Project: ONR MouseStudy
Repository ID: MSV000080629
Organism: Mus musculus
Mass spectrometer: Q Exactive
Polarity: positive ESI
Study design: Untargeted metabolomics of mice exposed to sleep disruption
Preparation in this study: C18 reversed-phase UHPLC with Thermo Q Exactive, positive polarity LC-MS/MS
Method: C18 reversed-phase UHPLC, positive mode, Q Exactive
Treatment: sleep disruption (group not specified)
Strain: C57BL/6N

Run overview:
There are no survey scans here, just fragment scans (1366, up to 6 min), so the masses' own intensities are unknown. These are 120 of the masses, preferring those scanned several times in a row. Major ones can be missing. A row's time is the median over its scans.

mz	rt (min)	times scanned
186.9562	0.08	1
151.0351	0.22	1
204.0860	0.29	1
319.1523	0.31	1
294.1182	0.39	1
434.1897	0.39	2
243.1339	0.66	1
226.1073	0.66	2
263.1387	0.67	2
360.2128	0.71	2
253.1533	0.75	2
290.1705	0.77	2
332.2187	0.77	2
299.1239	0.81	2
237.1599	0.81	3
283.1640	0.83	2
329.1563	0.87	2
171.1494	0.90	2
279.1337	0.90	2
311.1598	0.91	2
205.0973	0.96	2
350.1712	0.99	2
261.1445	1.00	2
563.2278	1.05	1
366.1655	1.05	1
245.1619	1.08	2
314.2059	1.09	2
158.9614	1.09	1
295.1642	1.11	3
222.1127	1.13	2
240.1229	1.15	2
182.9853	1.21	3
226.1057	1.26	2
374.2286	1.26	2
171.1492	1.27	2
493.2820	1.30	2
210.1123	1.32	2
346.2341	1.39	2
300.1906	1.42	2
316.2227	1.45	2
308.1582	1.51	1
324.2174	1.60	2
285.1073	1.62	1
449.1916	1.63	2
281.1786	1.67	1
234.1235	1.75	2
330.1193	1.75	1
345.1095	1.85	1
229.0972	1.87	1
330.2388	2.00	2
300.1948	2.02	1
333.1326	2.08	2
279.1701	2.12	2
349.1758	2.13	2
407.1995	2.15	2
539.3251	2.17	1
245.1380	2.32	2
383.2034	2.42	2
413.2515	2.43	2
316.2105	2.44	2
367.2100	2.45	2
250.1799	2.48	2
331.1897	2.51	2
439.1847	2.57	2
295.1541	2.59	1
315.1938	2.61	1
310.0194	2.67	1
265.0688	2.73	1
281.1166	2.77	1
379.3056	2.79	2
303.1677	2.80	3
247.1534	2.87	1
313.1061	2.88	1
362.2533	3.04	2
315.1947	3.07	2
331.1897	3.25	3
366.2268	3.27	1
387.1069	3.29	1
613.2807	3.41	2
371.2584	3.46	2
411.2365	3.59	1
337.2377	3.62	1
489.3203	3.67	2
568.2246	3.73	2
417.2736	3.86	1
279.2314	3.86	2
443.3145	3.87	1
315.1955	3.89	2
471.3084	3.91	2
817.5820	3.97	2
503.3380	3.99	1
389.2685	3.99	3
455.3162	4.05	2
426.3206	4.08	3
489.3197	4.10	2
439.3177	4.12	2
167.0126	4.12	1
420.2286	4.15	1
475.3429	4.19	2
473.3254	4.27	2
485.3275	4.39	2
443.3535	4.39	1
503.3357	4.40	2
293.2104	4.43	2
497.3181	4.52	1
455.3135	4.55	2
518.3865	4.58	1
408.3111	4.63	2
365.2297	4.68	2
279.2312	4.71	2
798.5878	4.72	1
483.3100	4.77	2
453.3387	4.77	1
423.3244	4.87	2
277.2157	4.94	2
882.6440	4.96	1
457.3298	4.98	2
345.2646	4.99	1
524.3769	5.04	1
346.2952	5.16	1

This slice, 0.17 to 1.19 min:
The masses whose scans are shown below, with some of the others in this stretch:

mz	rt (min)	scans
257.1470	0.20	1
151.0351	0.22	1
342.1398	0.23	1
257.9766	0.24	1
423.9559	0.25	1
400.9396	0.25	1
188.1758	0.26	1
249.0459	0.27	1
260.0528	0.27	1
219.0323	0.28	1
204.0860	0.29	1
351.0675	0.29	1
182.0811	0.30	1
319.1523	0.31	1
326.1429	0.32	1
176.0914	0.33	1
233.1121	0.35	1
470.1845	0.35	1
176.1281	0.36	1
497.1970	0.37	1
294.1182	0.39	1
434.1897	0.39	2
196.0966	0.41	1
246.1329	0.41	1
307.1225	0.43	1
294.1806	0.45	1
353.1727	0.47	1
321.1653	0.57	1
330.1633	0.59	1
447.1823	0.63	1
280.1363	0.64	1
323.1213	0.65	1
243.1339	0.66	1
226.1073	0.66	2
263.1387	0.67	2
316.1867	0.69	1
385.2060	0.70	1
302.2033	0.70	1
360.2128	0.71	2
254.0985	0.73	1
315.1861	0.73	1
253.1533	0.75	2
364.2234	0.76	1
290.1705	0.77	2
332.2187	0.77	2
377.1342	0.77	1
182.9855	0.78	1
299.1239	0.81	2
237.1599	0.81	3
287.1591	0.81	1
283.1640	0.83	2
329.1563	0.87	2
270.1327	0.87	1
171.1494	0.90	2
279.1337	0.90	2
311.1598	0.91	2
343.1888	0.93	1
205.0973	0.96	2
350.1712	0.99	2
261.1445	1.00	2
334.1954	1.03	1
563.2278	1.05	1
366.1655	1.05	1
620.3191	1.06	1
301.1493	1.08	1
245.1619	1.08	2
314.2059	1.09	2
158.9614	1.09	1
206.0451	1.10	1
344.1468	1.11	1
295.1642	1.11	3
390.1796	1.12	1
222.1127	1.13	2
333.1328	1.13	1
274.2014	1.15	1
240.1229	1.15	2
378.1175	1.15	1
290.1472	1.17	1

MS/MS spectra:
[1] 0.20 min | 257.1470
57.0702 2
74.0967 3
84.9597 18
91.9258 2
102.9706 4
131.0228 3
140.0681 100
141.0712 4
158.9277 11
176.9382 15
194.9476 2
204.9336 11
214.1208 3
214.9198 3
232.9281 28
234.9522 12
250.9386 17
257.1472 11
Composition C10H22N2NaO4+; not identified further.

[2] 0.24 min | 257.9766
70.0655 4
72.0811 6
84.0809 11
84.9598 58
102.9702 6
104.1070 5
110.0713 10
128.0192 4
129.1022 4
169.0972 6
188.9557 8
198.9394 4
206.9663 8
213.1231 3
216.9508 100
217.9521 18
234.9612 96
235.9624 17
Likely inorganic or metal-containing ion.

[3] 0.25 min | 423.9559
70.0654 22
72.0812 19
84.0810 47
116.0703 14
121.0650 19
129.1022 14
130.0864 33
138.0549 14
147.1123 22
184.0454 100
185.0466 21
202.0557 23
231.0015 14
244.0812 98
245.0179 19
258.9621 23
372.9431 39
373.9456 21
Small ions: 147.1123 C6H15N2O2+, 121.0650 C8H9O+, 116.0703 C5H10NO2+, 84.0810 C5H10N+, 72.0812 C4H10N+, 70.0654 C4H8N+.

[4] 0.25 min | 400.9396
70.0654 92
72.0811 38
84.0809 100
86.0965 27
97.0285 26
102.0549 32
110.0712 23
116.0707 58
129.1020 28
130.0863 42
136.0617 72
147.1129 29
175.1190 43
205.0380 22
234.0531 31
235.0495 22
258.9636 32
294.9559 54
Small ions: 116.0707 C5H10NO2+, 102.0549 C4H8NO2+, 86.0965 C5H12N+, 84.0809 C5H10N+, 72.0811 C4H10N+, 70.0654 C4H8N+.

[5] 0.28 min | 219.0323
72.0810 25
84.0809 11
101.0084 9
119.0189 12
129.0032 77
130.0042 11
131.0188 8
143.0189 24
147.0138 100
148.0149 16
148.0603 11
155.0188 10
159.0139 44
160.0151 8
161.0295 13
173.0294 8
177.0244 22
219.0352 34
Not annotated.

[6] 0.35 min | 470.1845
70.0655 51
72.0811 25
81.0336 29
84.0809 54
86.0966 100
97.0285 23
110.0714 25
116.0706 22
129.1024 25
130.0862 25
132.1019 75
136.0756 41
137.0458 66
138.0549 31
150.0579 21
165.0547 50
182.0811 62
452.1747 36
Mass differences fit H2O to 452.1747. Small ions: 129.1024 C6H13N2O+, 116.0706 C5H10NO2+, 86.0966 C5H12N+, 84.0809 C5H10N+, 72.0811 C4H10N+, 70.0655 C4H8N+. Ranked ion formulas (unconfirmed): C23H28N5O4S+ 0.10.

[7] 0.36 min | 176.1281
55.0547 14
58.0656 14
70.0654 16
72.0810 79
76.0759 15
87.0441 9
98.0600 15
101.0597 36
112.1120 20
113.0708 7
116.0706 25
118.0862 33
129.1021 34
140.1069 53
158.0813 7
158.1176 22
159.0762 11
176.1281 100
Likely formula C8H17NO3 ([M+H]+, ion C8H18NO3+).
Assigned peaks:
- 55.0547 C4H7+ (loss of C4H11NO3)
- 58.0656 C3H8N+ (loss of C5H10O3)
- 70.0654 C4H8N+ (loss of C4H10O3)
- 72.0810 C4H10N+ (loss of C4H8O3)
- 76.0759 C3H10NO+ (loss of C5H8O2)
- 87.0441 C4H7O2+ (loss of C4H11NO)
- 98.0600 C5H8NO+
- 101.0597 C5H9O2+ (loss of C3H9NO)
- 112.1120 C7H14N+ (loss of CH2O2 + H2O)
- 116.0706 C5H10NO2+ (loss of C3H8O)
- 118.0862 C5H12NO2+ (loss of C3H6O)
- 140.1069 C8H14NO+ (loss of 2 H2O)
- 158.1176 C8H16NO2+ (loss of H2O)
- 176.1281 precursor
Possible structures for C8H17NO3 [M+H]+ (probability):
- 5-(2-hydroxypropylamino)pentanoic acid, CC(O)CNCCCCC(=O)O, p=0.33
- 5-(1-hydroxypropan-2-ylamino)pentanoic acid, CC(CO)NCCCCC(=O)O, p=0.06
- none of these, p=0.61

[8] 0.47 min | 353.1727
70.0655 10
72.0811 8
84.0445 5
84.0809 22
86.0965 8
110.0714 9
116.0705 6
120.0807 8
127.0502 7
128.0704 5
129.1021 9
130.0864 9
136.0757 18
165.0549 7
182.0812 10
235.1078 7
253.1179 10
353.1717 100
Small ions: 127.0502 C5H7N2O2+, 120.0807 C8H10N+, 116.0705 C5H10NO2+, 86.0965 C5H12N+, 84.0809 C5H10N+, 84.0445 C4H6NO+, 72.0811 C4H10N+, 70.0655 C4H8N+.

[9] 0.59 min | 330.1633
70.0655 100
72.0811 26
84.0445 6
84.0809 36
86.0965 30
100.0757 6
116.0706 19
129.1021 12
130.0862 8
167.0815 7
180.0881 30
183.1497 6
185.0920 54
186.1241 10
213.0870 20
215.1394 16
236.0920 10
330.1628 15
Small ions: 116.0706 C5H10NO2+, 86.0965 C5H12N+, 84.0809 C5H10N+, 84.0445 C4H6NO+, 72.0811 C4H10N+, 70.0655 C4H8N+.

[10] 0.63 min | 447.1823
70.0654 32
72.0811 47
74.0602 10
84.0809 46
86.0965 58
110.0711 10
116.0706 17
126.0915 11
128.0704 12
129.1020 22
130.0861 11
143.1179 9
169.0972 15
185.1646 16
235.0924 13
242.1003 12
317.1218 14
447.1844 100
Small ions: 116.0706 C5H10NO2+, 86.0965 C5H12N+, 84.0809 C5H10N+, 74.0602 C3H8NO+, 72.0811 C4H10N+, 70.0654 C4H8N+. Ranked ion formulas (unconfirmed): C15H31N2O13+ 0.24.

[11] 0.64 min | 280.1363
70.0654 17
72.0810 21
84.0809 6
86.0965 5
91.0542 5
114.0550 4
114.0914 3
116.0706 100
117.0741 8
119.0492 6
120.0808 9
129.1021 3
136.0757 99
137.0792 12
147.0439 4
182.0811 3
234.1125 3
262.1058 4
Tentatively tyrosyl-proline, NC(Cc1ccc(O)cc1)C(=O)N1CCCC1C(=O)O or a related isomer (C14H18N2O4, [M+H]+). What was isolated is the M+1 isotope of that ion.

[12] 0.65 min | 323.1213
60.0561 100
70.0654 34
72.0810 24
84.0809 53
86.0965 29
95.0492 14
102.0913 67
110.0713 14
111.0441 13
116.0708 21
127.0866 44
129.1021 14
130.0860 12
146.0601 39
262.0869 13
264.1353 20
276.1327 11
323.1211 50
Best ion formula, uncertain: C13H20N2NaO6+. This ion alone may not settle the call.
Assigned peaks:
- 70.0654 C4H8N+
- 72.0810 C4H10N+
- 84.0809 C5H10N+
- 86.0965 C5H12N+
- 95.0492 C6H7O+
- 102.0913 C5H12NO+
- 111.0441 C6H7O2+
- 116.0708 C5H10NO2+
- 127.0866 C6H11N2O+ (loss of C7H9NaO5)
- 129.1021 C6H13N2O+ (loss of C7H7NaO5)
- 130.0860 C6H12NO2+ (loss of C7H8NNaO4)
- 146.0601 C9H8NO+
- 323.1211 precursor

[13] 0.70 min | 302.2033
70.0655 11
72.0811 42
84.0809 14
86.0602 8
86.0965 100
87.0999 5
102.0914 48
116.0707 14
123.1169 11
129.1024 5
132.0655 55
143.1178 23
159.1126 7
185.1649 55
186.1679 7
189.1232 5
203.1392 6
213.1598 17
Small ions: 86.0965 C5H12N+, 86.0602 C4H8NO+, 84.0809 C5H10N+, 72.0811 C4H10N+, 70.0655 C4H8N+.

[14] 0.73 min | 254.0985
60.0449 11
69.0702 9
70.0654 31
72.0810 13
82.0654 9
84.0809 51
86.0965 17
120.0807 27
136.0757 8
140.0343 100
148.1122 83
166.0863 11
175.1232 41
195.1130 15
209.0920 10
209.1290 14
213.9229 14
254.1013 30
Small ions: 86.0965 C5H12N+, 84.0809 C5H10N+, 82.0654 C5H8N+, 72.0810 C4H10N+, 70.0654 C4H8N+, 69.0702 C5H9+, 60.0449 C2H6NO+.

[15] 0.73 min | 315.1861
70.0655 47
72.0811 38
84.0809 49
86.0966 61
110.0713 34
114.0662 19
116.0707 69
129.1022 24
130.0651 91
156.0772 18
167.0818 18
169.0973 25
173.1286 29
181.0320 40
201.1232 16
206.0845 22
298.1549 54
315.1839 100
Small ions: 130.0651 C9H8N+, 116.0707 C5H10NO2+, 86.0966 C5H12N+, 84.0809 C5H10N+, 72.0811 C4H10N+, 70.0655 C4H8N+.

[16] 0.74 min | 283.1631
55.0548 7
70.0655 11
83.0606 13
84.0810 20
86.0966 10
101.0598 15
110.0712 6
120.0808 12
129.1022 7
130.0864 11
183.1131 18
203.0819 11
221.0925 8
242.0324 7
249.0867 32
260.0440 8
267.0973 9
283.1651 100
Best ion formula, uncertain: C14H23N2O4+. A better scan would help confirm this.
Assigned peaks:
- 55.0548 C4H7+
- 70.0655 C4H8N+
- 83.0606 C4H7N2+
- 84.0810 C5H10N+ (loss of C9H13NO4)
- 86.0966 C5H12N+ (loss of C9H11NO4)
- 101.0598 C5H9O2+ (loss of C9H14N2O2)
- 120.0808 C8H10N+ (loss of C6H13NO4)
- 129.1022 C6H13N2O+ (loss of C8H10O3)
- 130.0864 C6H12NO2+ (loss of C8H11NO2)
- 183.1131 C9H15N2O2+ (loss of C5H8O2)
- 203.0819 C11H11N2O2+
- 221.0925 C11H13N2O3+
- 283.1651 precursor

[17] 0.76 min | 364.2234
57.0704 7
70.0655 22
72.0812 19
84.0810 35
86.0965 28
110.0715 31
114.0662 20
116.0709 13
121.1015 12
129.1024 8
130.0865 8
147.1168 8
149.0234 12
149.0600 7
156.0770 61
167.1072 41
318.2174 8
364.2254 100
Best ion formula, uncertain: C19H30N3O4+. A better scan would help confirm this.
Assigned peaks:
- 57.0704 C4H9+
- 70.0655 C4H8N+
- 72.0812 C4H10N+
- 84.0810 C5H10N+
- 86.0965 C5H12N+
- 110.0715 C5H8N3+
- 114.0662 C4H8N3O+
- 116.0709 C5H10NO2+
- 129.1024 C6H13N2O+
- 130.0865 C6H12NO2+
- 147.1168 C11H15+
- 149.0234 C8H5O3+
- 149.0600 C9H9O2+
- 156.0770 C6H10N3O2+
- 167.1072 C10H15O2+ (loss of C9H15N3O2)
- 318.2174 C18H28N3O2+ (loss of CH2O2)
- 364.2254 precursor

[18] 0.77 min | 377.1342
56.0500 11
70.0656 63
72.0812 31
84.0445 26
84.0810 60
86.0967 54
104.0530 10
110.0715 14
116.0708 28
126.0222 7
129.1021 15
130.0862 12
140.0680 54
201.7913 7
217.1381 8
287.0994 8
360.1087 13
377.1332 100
Best ion formula, uncertain: C16H22N2NaO7+. This ion alone may not settle the call.
Assigned peaks:
- 56.0500 C3H6N+
- 70.0656 C4H8N+
- 72.0812 C4H10N+
- 84.0445 C4H6NO+
- 84.0810 C5H10N+
- 86.0967 C5H12N+
- 116.0708 C5H10NO2+
- 129.1021 C6H13N2O+
- 130.0862 C6H12NO2+
- 140.0680 C5H11NNaO2+
- 287.0994 C13H16N2NaO4+ (loss of C3H6O3)
- 377.1332 precursor

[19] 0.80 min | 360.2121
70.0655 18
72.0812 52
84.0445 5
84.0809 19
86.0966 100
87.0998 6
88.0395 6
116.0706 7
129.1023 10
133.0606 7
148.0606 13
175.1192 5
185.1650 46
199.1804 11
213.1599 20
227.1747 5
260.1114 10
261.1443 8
Tentatively Leu-Val-Glu, CC(C)CC(N)C(=O)NC(C(=O)NC(CCC(=O)O)C(=O)O)C(C)C or a related isomer (C16H29N3O6, [M+H]+).
Assigned peaks:
- 70.0655 C4H8N+
- 72.0812 C4H10N+
- 84.0445 C4H6NO+
- 84.0809 C5H10N+
- 86.0966 C5H12N+
- 88.0395 C3H6NO2+
- 116.0706 C5H10NO2+
- 129.1023 C6H13N2O+
- 133.0606 C4H9N2O3+
- 148.0606 C5H10NO4+
- 185.1650 C10H21N2O+ (loss of C6H9NO5)
- 199.1804 C11H23N2O+ (loss of C5H7NO5)
- 213.1599 C11H21N2O2+ (loss of C5H9NO4)
- 227.1747 C12H23N2O2+ (loss of C4H7NO4)
- 260.1114 C11H18NO6+ (loss of C5H12N2)
- 261.1443 C11H21N2O5+ (loss of C5H9NO)
Possible structures for C16H29N3O6 [M+H]+ (probability):
- Leu-Val-Glu, CC(C)CC(N)C(=O)NC(C(=O)NC(CCC(=O)O)C(=O)O)C(C)C, p=0.08
- Val-Leu-Glu, CC(C)CC(NC(=O)C(N)C(C)C)C(=O)NC(CCC(=O)O)C(=O)O, p=0.06
- none of these, p=0.86

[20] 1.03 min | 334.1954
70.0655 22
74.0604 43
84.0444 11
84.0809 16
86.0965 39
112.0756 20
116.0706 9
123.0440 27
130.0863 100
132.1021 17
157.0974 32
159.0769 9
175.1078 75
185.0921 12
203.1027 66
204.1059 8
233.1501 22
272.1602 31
Tentatively Thr-Thr-Leu, CC(C)CC(NC(=O)C(NC(=O)C(N)C(C)O)C(C)O)C(=O)O or a related isomer (C14H27N3O6, [M+H]+).
Assigned peaks:
- 70.0655 C4H8N+
- 74.0604 C3H8NO+
- 84.0444 C4H6NO+
- 84.0809 C5H10N+
- 86.0965 C5H12N+
- 112.0756 C6H10NO+
- 116.0706 C5H10NO2+
- 123.0440 C7H7O2+
- 130.0863 C6H12NO2+
- 132.1021 C6H14NO2+
- 157.0974 C7H13N2O2+ (loss of C7H15NO4)
- 159.0769 C6H11N2O3+ (loss of C8H17NO3)
- 175.1078 C7H15N2O3+ (loss of C7H13NO3)
- 185.0921 C8H13N2O3+ (loss of C6H15NO3)
- 203.1027 C8H15N2O4+ (loss of C6H13NO2)
- 233.1501 C10H21N2O4+ (loss of C4H7NO2)
- 272.1602 C12H22N3O4+ (loss of C2H6O2)
Possible structures for C14H27N3O6 [M+H]+ (probability):
- Thr-Thr-Leu, CC(C)CC(NC(=O)C(NC(=O)C(N)C(C)O)C(C)O)C(=O)O, p=0.15
- Thr-Thr-Ile, CCC(C)C(NC(=O)C(NC(=O)C(N)C(C)O)C(C)O)C(=O)O, p=0.11
- none of these, p=0.74

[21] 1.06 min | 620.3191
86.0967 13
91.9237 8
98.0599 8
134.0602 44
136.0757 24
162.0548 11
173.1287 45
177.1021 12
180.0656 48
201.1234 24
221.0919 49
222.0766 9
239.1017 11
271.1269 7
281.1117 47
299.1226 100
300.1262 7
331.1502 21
Small ions: 86.0967 C5H12N+.

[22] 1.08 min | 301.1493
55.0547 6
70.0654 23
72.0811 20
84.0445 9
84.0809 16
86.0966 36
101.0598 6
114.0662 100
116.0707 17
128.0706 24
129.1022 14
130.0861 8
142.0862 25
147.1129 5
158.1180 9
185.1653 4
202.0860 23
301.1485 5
Likely formula C12H20N4O5 ([M+H]+, ion C12H21N4O5+).
Assigned peaks:
- 55.0547 C4H7+
- 70.0654 C4H8N+
- 72.0811 C4H10N+
- 84.0445 C4H6NO+
- 84.0809 C5H10N+
- 86.0966 C5H12N+
- 101.0598 C5H9O2+
- 114.0662 C4H8N3O+ (loss of C8H13NO4)
- 128.0706 C6H10NO2+ (loss of C6H11N3O3)
- 129.1022 C6H13N2O+ (loss of C6H8N2O4)
- 130.0861 C6H12NO2+ (loss of C6H9N3O3)
- 142.0862 C7H12NO2+ (loss of C5H9N3O3)
- 147.1129 C6H15N2O2+ (loss of C6H6N2O3)
- 158.1180 C8H16NO2+ (loss of C4H5N3O3)
- 185.1653 C10H21N2O+ (loss of C2N2O4)
- 202.0860 C10H10N4O+•
- 301.1485 precursor

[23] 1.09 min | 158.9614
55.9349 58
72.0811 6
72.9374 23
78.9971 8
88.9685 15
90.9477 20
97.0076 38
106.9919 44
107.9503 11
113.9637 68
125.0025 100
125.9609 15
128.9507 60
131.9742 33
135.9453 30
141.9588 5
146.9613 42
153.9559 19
Likely salt cluster ion.

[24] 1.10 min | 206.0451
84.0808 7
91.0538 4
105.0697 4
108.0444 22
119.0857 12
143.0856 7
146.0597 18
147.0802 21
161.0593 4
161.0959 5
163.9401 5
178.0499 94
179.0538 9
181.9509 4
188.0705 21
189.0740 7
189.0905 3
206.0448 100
Likely xanthurenic acid, O=C(O)c1cc(O)c2cccc(O)c2n1 (C10H7NO4, [M+H]+).
Assigned peaks:
- 91.0538 C7H7+ (loss of C3HNO4)
- 108.0444 C6H6NO+ (loss of C4H2O3)
- 178.0499 C9H8NO3+ (loss of CO)
- 206.0448 precursor
Possible structures for C10H7NO4 [M+H]+ (probability):
- xanthurenic acid, O=C(O)c1cc(O)c2cccc(O)c2n1, p=0.88
- none of these, p=0.12

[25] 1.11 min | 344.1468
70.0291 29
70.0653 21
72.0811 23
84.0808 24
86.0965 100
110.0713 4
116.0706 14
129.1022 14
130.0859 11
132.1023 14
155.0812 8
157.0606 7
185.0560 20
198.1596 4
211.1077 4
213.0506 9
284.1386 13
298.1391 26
Best ion formula, uncertain: C14H22N3O7+. A better scan would help confirm this.
Assigned peaks:
- 70.0291 C3H4NO+
- 70.0653 C4H8N+
- 72.0811 C4H10N+
- 84.0808 C5H10N+
- 86.0965 C5H12N+
- 110.0713 C5H8N3+
- 116.0706 C5H10NO2+
- 129.1022 C6H13N2O+
- 130.0859 C6H12NO2+
- 132.1023 C6H14NO2+
- 155.0812 C7H11N2O2+ (loss of C7H11NO5)
- 157.0606 C6H9N2O3+ (loss of C8H13NO4)
- 185.0560 C7H9N2O4+ (loss of C7H13NO3)
- 198.1596 C10H20N3O+ (loss of C4H2O6)
- 211.1077 C10H15N2O3+ (loss of C4H7NO4)
- 213.0506 C8H9N2O5+ (loss of C6H13NO2)
- 298.1391 C13H20N3O5+ (loss of CH2O2)

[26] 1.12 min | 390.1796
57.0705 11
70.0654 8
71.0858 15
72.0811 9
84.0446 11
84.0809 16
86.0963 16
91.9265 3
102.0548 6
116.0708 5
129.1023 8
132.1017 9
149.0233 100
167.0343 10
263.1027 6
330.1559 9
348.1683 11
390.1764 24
Mass differences fit C2H2O to 348.1683. Small ions: 116.0708 C5H10NO2+, 102.0548 C4H8NO2+, 86.0963 C5H12N+, 84.0809 C5H10N+, 84.0446 C4H6NO+, 72.0811 C4H10N+, 71.0858 C5H11+, 70.0654 C4H8N+, 57.0705 C4H9+.

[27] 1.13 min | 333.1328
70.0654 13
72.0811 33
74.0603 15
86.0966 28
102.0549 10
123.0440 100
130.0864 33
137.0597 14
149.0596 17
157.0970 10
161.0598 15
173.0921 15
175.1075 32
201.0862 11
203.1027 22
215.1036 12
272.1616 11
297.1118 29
Mass differences fit 2 H2O to 297.1118. Small ions: 102.0549 C4H8NO2+, 86.0966 C5H12N+, 74.0603 C3H8NO+, 72.0811 C4H10N+, 70.0654 C4H8N+.

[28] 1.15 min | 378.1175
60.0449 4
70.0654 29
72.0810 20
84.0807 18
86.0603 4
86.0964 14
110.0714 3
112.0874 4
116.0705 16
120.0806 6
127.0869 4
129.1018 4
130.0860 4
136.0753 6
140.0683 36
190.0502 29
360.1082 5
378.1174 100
Mass differences fit H2O to 360.1082. Small ions: 127.0869 C6H11N2O+, 120.0806 C8H10N+, 116.0705 C5H10NO2+, 86.0964 C5H12N+, 86.0603 C4H8NO+, 84.0807 C5H10N+, 72.0810 C4H10N+, 70.0654 C4H8N+, 60.0449 C2H6NO+. Ranked ion formulas (unconfirmed): C12H21N5O7P+ 0.09.

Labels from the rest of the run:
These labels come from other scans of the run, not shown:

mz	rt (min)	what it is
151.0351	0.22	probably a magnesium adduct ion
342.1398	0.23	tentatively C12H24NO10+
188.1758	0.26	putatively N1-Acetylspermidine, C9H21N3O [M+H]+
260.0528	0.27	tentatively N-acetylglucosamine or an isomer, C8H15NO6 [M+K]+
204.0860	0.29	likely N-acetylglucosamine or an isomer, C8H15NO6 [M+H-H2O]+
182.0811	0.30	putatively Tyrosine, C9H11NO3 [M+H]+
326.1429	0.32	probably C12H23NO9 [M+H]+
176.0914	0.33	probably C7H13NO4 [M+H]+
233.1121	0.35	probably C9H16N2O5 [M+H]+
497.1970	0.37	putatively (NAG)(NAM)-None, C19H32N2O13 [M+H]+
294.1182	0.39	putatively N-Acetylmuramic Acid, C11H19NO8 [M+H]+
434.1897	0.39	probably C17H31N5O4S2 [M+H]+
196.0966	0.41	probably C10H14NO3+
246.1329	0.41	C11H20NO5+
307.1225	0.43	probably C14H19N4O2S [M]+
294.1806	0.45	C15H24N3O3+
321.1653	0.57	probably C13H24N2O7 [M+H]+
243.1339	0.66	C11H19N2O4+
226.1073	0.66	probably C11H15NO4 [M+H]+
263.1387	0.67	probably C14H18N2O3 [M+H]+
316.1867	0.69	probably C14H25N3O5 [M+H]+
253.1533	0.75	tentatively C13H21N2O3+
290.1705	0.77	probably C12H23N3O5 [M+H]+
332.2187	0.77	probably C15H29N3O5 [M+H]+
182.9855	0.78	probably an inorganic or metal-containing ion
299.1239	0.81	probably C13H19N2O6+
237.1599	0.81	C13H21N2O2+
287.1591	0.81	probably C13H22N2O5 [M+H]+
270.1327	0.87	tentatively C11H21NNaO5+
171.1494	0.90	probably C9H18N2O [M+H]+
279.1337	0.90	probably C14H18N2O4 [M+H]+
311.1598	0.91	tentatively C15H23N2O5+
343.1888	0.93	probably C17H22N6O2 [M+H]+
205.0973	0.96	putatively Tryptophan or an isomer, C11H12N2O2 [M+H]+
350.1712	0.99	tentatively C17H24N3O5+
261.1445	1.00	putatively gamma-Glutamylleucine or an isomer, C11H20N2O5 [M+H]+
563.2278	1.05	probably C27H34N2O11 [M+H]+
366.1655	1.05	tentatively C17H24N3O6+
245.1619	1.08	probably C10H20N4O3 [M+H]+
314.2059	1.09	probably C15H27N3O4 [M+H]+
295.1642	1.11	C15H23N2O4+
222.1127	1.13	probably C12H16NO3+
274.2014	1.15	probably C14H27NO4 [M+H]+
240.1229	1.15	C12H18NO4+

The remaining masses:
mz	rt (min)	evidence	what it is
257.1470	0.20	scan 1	probably C10H22N2NaO4+
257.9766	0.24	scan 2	probably an inorganic or metal-containing ion
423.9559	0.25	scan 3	unknown
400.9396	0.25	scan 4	unknown
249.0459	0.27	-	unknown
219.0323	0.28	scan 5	unknown
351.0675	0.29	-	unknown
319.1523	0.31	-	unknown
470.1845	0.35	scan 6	unknown
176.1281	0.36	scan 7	probably C8H17NO3 [M+H]+
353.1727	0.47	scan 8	unknown
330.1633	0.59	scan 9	unknown
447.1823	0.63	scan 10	unknown
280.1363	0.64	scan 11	perhaps an isotope peak of C14H19N2O4+
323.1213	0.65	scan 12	tentatively C13H20N2NaO6+
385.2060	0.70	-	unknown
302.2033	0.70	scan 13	unknown
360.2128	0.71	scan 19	tentatively Leu-Val-Glu or an isomer, C16H29N3O6 [M+H]+
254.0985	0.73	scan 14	unknown
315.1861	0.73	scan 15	unknown
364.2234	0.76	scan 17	tentatively C19H30N3O4+
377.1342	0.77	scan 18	tentatively C16H22N2NaO7+
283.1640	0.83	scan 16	tentatively C14H23N2O4+
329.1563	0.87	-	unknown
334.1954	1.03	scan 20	tentatively Thr-Thr-Leu or an isomer, C14H27N3O6 [M+H]+
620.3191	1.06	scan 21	unknown
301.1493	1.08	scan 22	probably C12H20N4O5 [M+H]+
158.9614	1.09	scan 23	probably a salt cluster ion
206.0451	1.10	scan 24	likely xanthurenic acid, C10H7NO4 [M+H]+
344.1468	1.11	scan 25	tentatively C14H22N3O7+
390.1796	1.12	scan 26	unknown
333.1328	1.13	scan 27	unknown
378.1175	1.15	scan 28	unknown
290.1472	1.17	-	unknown